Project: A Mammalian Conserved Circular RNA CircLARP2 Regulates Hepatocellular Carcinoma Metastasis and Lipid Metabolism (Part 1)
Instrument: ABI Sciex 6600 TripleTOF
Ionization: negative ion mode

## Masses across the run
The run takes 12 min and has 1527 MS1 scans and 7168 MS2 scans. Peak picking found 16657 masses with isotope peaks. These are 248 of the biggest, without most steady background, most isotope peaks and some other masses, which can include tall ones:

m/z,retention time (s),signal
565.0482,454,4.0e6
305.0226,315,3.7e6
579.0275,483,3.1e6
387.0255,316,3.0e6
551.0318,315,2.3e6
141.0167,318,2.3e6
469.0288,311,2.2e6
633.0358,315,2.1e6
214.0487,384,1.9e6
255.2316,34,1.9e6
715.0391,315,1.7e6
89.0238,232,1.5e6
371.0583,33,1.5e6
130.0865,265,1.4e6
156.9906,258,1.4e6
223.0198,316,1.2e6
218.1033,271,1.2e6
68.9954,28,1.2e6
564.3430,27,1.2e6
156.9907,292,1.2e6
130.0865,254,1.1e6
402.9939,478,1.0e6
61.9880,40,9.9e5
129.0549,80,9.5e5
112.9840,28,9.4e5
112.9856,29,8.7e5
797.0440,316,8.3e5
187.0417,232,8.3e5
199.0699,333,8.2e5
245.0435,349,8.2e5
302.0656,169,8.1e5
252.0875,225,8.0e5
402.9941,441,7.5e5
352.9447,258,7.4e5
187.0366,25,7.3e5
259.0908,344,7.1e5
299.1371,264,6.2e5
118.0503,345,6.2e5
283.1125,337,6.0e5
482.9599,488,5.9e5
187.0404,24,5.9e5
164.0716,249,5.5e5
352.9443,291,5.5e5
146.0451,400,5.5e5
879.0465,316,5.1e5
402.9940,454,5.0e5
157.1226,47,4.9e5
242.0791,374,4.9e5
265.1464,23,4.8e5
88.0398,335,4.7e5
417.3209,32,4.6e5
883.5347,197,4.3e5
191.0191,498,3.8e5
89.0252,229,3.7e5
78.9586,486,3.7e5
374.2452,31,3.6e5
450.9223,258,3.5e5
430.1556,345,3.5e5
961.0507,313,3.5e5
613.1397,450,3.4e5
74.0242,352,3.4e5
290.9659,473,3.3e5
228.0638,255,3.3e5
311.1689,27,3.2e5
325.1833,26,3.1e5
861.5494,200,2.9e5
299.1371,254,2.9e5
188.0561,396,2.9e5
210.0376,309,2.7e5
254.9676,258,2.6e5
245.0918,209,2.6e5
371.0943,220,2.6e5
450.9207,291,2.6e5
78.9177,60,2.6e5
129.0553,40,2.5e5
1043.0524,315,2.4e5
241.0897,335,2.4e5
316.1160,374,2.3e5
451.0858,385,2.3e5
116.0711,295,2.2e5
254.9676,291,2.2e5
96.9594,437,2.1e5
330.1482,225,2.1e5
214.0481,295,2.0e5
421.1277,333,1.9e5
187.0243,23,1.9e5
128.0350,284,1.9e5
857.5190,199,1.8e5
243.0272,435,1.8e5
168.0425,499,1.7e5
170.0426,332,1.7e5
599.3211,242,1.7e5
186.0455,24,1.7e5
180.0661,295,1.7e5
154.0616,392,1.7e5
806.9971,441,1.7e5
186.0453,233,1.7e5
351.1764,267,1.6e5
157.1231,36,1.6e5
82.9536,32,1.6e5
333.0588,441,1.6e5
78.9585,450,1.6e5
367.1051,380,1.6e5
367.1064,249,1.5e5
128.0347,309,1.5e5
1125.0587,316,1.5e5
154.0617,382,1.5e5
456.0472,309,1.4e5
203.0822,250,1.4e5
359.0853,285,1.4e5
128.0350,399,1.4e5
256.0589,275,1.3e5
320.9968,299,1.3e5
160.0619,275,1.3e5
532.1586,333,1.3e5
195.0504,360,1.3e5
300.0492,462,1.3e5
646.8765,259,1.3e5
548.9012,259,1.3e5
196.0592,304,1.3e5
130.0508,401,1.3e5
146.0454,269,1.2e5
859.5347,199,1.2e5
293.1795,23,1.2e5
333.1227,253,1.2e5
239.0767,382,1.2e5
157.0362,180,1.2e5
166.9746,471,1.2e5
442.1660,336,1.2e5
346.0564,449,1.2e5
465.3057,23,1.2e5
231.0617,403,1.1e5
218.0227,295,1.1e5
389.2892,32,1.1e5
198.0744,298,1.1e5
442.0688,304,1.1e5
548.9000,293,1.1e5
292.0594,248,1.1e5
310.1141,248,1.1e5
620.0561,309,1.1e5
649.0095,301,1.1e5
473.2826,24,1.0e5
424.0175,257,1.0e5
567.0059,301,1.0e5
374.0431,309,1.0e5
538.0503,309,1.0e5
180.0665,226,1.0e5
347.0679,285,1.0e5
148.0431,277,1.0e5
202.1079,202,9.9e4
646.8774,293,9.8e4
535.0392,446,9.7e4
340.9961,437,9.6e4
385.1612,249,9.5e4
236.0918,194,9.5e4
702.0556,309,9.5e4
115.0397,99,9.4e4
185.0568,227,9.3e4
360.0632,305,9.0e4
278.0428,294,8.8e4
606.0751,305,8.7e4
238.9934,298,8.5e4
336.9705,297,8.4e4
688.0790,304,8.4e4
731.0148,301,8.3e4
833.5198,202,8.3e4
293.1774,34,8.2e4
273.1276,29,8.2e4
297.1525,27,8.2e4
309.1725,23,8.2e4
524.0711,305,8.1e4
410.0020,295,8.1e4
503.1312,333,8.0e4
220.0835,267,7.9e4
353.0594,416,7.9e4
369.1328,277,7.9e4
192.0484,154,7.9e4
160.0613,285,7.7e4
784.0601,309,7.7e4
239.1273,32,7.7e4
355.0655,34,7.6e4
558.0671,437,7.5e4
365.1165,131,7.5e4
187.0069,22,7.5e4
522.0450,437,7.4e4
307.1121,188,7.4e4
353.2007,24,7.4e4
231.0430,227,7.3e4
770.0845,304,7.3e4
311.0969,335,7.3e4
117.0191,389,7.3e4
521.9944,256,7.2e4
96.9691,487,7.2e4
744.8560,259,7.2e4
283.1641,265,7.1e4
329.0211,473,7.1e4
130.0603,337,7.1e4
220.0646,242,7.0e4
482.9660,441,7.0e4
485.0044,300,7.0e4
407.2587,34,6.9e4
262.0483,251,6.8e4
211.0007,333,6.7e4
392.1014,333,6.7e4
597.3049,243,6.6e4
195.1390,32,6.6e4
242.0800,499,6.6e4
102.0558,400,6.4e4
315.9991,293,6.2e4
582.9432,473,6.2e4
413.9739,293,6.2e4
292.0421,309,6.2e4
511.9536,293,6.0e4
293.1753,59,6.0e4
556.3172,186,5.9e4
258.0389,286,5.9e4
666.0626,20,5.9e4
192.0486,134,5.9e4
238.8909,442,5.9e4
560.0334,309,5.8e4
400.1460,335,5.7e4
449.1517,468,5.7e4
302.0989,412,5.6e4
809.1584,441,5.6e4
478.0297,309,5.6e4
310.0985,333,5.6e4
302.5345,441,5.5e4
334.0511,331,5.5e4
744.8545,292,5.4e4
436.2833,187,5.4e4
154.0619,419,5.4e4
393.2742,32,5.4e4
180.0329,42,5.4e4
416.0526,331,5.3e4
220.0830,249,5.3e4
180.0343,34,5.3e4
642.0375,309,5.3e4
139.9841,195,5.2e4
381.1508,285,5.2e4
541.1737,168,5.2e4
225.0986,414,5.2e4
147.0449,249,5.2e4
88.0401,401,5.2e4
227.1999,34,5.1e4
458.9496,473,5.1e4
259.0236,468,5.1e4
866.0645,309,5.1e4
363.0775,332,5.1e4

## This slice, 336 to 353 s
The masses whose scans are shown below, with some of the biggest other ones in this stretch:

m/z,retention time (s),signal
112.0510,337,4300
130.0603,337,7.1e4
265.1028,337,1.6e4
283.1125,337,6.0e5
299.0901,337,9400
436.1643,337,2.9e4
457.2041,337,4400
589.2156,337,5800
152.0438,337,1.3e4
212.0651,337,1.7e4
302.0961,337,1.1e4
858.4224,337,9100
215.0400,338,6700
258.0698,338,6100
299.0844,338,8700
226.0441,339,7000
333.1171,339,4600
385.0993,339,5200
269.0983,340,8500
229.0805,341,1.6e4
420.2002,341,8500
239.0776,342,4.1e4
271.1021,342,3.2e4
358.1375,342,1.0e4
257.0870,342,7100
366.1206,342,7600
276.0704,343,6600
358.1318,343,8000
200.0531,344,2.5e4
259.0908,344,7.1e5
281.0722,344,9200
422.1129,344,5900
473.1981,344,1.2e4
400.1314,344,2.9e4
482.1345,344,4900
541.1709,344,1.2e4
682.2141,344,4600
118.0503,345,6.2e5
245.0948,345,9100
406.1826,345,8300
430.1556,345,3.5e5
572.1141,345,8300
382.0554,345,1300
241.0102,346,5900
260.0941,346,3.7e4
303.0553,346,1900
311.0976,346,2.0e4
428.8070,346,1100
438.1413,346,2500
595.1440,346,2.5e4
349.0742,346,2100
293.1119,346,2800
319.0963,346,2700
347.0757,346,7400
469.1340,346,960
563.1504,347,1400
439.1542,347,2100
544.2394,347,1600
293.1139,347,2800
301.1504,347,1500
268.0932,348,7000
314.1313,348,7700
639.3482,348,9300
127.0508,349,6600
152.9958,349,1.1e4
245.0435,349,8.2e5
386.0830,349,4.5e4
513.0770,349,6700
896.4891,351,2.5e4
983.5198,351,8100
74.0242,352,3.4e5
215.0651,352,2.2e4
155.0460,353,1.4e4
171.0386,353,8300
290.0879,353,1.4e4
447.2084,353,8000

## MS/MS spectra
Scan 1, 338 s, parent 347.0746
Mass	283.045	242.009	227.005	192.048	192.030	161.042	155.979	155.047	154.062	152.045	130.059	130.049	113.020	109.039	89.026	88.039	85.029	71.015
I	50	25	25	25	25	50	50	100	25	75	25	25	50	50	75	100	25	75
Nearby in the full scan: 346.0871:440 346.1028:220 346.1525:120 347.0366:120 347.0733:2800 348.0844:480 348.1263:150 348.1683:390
Ion formula probably C11H20ClO10-. Another ion of the same compound would help confirm this.

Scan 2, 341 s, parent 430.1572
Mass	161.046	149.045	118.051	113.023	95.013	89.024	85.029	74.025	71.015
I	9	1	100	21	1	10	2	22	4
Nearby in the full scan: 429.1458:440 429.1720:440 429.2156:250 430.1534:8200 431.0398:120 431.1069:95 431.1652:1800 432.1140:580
Fragments: 118.051 C4H8NO3-, 113.023 C5H5O3-, 89.024 C3H5O3-, 74.025 C2H4NO2-. Ion formula probably C15H28NO13-. (p = 0.50)

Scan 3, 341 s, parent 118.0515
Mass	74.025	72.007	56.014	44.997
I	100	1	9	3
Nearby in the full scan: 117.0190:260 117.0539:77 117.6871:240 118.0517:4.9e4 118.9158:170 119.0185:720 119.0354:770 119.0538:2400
Likely threonine, CC(O)C(N)C(=O)O (C4H9NO3, [M-H]-). (p = 0.73).
Ranked candidates for C4H9NO3 [M-H]-:
  73% threonine, CC(O)C(N)C(=O)O
  5% 1-amino-1,3-dihydroxybutan-2-one, CC(O)C(=O)C(N)O
  3% CC(O)C(O)C=NO (in silico)
  19% not listed

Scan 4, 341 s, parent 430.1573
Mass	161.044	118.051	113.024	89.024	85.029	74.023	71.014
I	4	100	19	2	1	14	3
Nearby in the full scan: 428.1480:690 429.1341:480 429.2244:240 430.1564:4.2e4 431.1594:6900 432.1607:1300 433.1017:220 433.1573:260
Fragment formulas: 118.051 C4H8NO3-, 113.024 C5H5O3-, 74.023 C2H4NO2-. Ion formula probably C15H28NO13-. (p = 0.50)

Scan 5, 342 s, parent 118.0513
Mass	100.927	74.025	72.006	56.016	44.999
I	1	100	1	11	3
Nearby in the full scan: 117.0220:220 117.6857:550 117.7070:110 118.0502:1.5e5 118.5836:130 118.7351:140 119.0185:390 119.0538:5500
Assigned product ions: 74.025 C2H4NO2-, 56.016 C2H2NO-. Likely threonine, CC(O)C(N)C(=O)O (C4H9NO3, [M-H]-). (p = 0.73).
Ranked candidates for C4H9NO3 [M-H]-:
  73% threonine, CC(O)C(N)C(=O)O
  5% 1-amino-1,3-dihydroxybutan-2-one, CC(O)C(=O)C(N)O
  3% CC(O)C(O)C=NO (in silico)
  19% not listed

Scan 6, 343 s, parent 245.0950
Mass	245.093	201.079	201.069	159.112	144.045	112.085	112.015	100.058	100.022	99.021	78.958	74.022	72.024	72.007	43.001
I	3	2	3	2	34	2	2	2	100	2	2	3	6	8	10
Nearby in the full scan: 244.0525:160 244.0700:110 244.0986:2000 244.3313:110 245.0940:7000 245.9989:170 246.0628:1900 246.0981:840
Candidate ion formulas, none certain: C10H17N2O3S-, score 0.28. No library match.

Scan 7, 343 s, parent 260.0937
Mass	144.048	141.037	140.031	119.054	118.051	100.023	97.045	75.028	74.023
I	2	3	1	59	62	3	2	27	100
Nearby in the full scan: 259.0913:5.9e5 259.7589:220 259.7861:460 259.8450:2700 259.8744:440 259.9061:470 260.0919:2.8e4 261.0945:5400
Fragments with one fitting formula: 118.051 C4H8NO3-, 74.023 C2H4NO2-. Often a marker: 74.023 (glycinate); isomers are possible. No confident formula. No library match.

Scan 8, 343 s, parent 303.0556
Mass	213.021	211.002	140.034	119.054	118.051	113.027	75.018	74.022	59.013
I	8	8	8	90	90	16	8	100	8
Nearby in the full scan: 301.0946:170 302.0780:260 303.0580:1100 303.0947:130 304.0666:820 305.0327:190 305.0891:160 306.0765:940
Candidate ion formulas, none certain: C13H11N4O3S-, score 0.52. Top candidate: [M-H]- of C13H12N4O3S. If C13H11N4O3S-: assigned ions: 140.034 C6H6NO3-, 59.013 C2H3O2-. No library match.

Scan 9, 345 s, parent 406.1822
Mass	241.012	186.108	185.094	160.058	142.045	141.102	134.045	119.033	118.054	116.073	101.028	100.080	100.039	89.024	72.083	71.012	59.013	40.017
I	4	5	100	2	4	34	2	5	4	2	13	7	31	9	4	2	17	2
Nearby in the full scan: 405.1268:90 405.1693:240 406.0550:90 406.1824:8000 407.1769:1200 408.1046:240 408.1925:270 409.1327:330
Ion C16H28N3O9-, likely [M-H]- of C16H29N3O9; structure open. (p = 0.86)

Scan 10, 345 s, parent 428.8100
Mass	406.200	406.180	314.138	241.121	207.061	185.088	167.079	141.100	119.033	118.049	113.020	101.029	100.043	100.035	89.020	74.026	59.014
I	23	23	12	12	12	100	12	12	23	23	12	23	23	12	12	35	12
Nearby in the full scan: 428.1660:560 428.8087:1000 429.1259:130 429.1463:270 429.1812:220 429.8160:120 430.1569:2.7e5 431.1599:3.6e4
Fragments with one fitting formula: 74.026 C2H4NO2-, 59.014 C2H3O2-. Often a marker: 74.026 (glycinate); isomers are possible. No confident formula. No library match. The spectrum may be mixed.

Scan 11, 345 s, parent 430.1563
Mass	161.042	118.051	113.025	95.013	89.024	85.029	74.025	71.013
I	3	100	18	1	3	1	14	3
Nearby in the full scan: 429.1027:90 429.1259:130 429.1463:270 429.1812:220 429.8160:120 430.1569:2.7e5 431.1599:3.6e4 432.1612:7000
Ion formula probably C15H28NO13-. (p = 0.50)

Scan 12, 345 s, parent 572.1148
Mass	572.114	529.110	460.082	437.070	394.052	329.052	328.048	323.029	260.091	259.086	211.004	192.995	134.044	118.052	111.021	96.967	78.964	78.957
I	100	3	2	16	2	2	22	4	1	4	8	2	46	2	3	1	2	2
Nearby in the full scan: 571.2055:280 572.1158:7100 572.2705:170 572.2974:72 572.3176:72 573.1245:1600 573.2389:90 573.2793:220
Ion formula probably C19H23N7O12P-. A better scan would help confirm this. (p = 0.73).
Ranked candidates for C19H24N7O12P [M-H]-:
  13% Nc1ncnc2c1ncn2C1OC(CO)C(OP(=O)(O)OCC2OC(n3ccc(=O)[nH]c3=O)C(O)C2O)C1O
  9% Uridylyladenosine, Nc1ncnc2c1ncn2C1OC(COP(=O)(O)OC2C(CO)OC(n3ccc(=O)[nH]c3=O)C2O)C(O)C1O
  6% Nc1ncnc2c1ncn2C1OC(COP(=O)(O)OC2C(O)C(CO)OC2n2ccc(O)nc2=O)C(O)C1O
  4% Nc1ncnc2c1ncn2C1OC(CO)C(O)C1OP(=O)(O)OCC1OC(n2ccc(=O)[nH]c2=O)C(O)C1O
  4% Nc1ncnc2c1ncn2C1OC(COCC2OC(n3ccc(=O)[nH]c3=O)C(O)C2O)C(O)C1OP(=O)(O)O
  64% not listed

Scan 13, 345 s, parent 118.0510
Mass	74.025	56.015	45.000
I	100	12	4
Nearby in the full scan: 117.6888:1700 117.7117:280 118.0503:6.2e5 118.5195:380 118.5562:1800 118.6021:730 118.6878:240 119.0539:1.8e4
Likely threonine, CC(O)C(N)C(=O)O (C4H9NO3, [M-H]-). (p = 0.73).
Ranked candidates for C4H9NO3 [M-H]-:
  73% threonine, CC(O)C(N)C(=O)O
  5% 1-amino-1,3-dihydroxybutan-2-one, CC(O)C(=O)C(N)O
  3% CC(O)C(O)C=NO (in silico)
  19% not listed

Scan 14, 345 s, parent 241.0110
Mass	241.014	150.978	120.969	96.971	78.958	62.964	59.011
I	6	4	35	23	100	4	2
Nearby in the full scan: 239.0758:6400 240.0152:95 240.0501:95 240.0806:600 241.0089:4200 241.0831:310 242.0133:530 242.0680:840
Fragment formulas: 120.969 C2H2O4P-, 78.958 O3P-. Ion C6H10O8P-, likely [M-H]- of C6H11O8P; structure open. (p = 0.97).
Ranked candidates for C6H11O8P [M-H]-:
  16% O=P1(O)OC2OC(C(O)CO)C(O)C2O1
  10% Inositol cyclic phosphate, O=P1(O)OC2C(O)C(O)C(O)C(O)C2O1
  6% O=P1(O)OC2OC(CO)C(O)C(O)C2O1
  68% not listed

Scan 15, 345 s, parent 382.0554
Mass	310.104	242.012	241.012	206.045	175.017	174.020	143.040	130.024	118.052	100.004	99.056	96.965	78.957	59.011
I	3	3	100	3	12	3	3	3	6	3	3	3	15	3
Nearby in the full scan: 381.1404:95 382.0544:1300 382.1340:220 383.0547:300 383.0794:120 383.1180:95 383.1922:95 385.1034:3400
Candidate ion formulas, none certain: C15H16N3O5S2-, score 0.28. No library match.

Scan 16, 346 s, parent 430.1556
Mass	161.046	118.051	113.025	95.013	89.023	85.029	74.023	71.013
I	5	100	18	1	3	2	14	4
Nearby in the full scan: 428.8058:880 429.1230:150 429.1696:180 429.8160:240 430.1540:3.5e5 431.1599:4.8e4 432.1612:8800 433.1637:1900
Ion formula probably C15H28NO13-. (p = 0.50)

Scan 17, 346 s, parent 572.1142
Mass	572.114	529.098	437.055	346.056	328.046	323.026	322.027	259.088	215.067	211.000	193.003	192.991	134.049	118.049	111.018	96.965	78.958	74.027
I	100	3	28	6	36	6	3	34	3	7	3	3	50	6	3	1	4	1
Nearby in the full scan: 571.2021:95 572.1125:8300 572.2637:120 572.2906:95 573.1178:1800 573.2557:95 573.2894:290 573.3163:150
Ion formula probably C19H23N7O12P-. A better scan would help confirm this. (p = 0.73)

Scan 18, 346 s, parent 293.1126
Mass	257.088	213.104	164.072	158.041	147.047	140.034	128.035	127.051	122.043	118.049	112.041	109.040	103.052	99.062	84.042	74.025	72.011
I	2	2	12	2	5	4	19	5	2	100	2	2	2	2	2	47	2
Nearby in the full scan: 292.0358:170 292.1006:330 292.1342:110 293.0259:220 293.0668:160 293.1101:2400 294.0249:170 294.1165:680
Composition C14H17N2O5-; not identified further. A better scan would help confirm this. Much of the strong signal is not assigned to this ion.

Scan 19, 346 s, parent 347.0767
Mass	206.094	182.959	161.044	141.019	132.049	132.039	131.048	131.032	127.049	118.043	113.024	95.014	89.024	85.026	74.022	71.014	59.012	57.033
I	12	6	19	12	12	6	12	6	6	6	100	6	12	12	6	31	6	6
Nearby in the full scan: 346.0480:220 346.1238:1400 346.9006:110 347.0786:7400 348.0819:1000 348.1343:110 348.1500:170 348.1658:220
Ion C11H20ClO10-, likely [M+Cl]- of C11H20O10; structure open. Another ion of the same compound would help confirm this. (p = 0.73)

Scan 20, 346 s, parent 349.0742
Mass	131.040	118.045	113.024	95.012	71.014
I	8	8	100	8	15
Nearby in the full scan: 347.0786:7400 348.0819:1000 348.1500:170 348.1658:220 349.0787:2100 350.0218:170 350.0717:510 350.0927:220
Fragments with one fitting formula: 113.024 C5H5O3-, 71.014 C3H3O2-. Often a marker: 113.024 (hexuronic acid or hexose fragment); isomers are possible. No confident formula. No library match.

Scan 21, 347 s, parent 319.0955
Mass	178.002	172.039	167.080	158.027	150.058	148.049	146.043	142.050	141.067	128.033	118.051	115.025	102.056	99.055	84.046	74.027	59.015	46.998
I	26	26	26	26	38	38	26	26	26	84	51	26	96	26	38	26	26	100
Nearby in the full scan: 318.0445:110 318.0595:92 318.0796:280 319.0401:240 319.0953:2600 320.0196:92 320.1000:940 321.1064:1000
Fragments with one fitting formula: 118.051 C4H8NO3-, 102.056 C4H8NO2-, 84.046 C4H6NO-, 59.015 C2H3O2-. No confident formula. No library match.

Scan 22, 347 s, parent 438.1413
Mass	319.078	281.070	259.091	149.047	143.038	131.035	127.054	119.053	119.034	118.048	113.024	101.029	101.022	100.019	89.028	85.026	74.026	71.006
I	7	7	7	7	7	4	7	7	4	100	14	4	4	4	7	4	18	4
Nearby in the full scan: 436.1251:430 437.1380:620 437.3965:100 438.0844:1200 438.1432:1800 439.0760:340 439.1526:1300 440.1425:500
Fragments with one fitting formula: 113.024 C5H5O3-, 74.026 C2H4NO2-. Often a marker: 74.026 (glycinate); isomers are possible. No confident formula. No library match.

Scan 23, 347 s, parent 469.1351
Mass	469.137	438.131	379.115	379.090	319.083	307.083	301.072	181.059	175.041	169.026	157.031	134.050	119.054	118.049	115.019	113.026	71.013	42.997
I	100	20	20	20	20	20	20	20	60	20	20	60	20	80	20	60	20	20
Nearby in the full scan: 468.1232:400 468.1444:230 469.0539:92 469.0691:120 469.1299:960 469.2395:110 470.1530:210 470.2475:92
C21H16F3N8O2- fits the precursor's mass; [M-H]- of C21H17F3N8O2. Structure not assigned.

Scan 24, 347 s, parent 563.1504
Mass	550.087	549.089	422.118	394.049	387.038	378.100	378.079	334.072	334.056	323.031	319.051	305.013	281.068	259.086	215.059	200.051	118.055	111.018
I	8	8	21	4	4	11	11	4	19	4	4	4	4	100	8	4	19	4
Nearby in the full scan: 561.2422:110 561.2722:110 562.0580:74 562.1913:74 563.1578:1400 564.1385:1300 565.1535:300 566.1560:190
Candidate ion formulas, none certain: C18H32N2O16P-, score 0.13. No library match.

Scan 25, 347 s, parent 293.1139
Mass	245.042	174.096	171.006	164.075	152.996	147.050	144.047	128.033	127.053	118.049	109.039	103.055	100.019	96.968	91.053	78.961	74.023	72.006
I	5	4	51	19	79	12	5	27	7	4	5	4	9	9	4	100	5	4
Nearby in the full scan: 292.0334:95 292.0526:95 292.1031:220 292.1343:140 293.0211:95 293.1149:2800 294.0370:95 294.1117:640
Composition C14H17N2O5-; not identified further. A better scan would help confirm this. Much of the strong signal is not assigned to this ion.

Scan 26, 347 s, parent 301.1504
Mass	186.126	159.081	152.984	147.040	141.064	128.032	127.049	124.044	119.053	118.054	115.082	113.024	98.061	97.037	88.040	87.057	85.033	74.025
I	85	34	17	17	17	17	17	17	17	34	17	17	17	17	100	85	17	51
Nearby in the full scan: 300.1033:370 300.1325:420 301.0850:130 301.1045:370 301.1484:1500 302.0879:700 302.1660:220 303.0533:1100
Assigned ions: 186.126 C8H16N3O2-, 88.040 C3H6NO2-, 87.057 C3H7N2O-. [M-H]- of C12H22N4O5; a weak lead is CC(N)C(=O)NC(C)C(=O)NC(C)C(=O)NC(C)C(=O)O or something close to it. (p = 0.66)

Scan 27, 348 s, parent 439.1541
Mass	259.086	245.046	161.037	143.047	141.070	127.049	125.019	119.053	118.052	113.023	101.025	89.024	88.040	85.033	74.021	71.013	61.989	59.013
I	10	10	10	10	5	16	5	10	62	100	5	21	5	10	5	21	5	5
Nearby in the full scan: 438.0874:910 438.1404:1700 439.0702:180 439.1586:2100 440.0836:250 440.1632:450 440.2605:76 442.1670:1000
Fragments with one fitting formula: 89.024 C3H5O3-, 88.040 C3H6NO2-, 71.013 C3H3O2-, 59.013 C2H3O2-. Often a marker: 89.024 (lactate); isomers are possible. No confident formula. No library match.

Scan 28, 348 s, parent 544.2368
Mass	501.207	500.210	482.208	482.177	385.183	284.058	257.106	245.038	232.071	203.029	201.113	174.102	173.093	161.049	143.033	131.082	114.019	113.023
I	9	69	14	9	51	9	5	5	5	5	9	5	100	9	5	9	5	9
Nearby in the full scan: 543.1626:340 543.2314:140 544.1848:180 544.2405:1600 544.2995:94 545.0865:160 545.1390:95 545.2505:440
Fragments with one fitting formula: 131.082 C5H11N2O2-. Candidate ion formulas, none certain: C20H38N3O14-, score 0.13. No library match.

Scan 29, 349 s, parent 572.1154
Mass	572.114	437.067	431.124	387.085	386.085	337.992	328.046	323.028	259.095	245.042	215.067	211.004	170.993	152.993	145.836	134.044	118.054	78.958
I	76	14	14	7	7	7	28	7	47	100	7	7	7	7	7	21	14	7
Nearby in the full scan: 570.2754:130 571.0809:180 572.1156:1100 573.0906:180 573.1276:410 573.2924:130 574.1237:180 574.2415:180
Fragments: 431.124 C18H20N6O5P-, 78.958 O3P-. Ion formula probably C19H23N7O12P-. (p = 0.51)

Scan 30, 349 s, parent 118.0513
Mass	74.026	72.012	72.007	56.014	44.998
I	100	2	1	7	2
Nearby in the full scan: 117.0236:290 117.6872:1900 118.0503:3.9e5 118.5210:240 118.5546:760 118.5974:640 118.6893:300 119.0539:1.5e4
Fragments: 74.026 C2H4NO2-, 56.014 C2H2NO-. Likely threonine, CC(O)C(N)C(=O)O (C4H9NO3, [M-H]-). (p = 0.73).
Ranked candidates for C4H9NO3 [M-H]-:
  73% threonine, CC(O)C(N)C(=O)O
  5% 1-amino-1,3-dihydroxybutan-2-one, CC(O)C(=O)C(N)O
  3% CC(O)C(O)C=NO (in silico)
  19% not listed

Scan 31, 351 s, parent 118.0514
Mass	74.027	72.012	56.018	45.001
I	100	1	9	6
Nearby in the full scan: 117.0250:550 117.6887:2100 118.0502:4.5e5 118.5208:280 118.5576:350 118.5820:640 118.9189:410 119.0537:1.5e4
Ion formula probably C4H8NO3-. Possibly formed in the source. Much of the strong signal is not assigned to this ion.

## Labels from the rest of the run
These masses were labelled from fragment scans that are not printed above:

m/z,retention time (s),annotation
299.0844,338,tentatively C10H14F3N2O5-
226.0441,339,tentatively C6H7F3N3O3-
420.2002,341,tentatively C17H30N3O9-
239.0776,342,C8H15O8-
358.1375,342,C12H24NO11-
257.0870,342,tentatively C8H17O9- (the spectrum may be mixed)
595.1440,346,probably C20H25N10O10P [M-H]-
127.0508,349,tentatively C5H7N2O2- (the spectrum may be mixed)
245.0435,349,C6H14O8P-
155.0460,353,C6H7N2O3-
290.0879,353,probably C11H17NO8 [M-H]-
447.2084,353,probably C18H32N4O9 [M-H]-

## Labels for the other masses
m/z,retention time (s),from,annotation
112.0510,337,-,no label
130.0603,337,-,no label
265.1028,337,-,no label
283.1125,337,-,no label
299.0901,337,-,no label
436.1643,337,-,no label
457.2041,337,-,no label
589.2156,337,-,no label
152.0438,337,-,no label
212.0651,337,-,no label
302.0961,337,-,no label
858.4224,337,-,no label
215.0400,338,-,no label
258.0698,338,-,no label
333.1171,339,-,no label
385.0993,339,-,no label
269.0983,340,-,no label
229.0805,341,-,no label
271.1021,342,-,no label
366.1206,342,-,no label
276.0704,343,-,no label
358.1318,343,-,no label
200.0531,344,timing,probably [M-H+CH3COONa]- of the molecule that gives 118.0503 (likely threonine)
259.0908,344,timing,probably [2M+Na-2H]- of the molecule that gives 118.0503 (likely threonine)
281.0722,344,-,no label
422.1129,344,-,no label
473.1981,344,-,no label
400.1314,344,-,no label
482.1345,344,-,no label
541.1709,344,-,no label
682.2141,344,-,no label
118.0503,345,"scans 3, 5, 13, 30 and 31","likely threonine, C4H9NO3 [M-H]-"
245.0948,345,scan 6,no label
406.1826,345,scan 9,probably C16H29N3O9 [M-H]-
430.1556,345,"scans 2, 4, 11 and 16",tentatively C15H28NO13-
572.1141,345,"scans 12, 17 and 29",tentatively C19H23N7O12P-
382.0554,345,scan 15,no label
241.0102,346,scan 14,probably C6H11O8P [M-H]-
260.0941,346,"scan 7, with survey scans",probably an isotope peak of 259.0908
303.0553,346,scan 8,no label
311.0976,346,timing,probably [M-H]- of the molecule that gives 347.0757 (C11H20O10)
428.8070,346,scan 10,no label
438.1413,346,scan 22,no label
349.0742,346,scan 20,no label
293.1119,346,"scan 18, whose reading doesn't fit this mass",no label
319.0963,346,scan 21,no label
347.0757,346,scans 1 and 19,probably C11H20O10 [M+Cl]-
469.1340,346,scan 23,probably C21H17F3N8O2 [M-H]-
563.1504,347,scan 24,no label
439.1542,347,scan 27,no label
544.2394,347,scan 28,no label
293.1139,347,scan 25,probably C14H17N2O5- (the spectrum may be mixed)
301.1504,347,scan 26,"tentatively CC(N)C(=O)NC(C)C(=O)NC(C)C(=O)NC(C)C(=O)O or an isomer, C12H22N4O5 [M-H]-"
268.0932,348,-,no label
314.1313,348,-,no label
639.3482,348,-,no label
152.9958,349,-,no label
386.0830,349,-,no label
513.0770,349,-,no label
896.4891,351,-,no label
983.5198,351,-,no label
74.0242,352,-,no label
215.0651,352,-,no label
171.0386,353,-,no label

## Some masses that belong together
- At 345 s, 3 masses probably come from one molecule, likely threonine (C4H9NO3): 118.0503 [M-H]-, 200.0531 [M-H+CH3COONa]- and 259.0908 [2M+Na-2H]-.
- At 346 s, 2 masses probably come from one molecule, C11H20O10: 347.0757 [M+Cl]- and 311.0976 [M-H]-.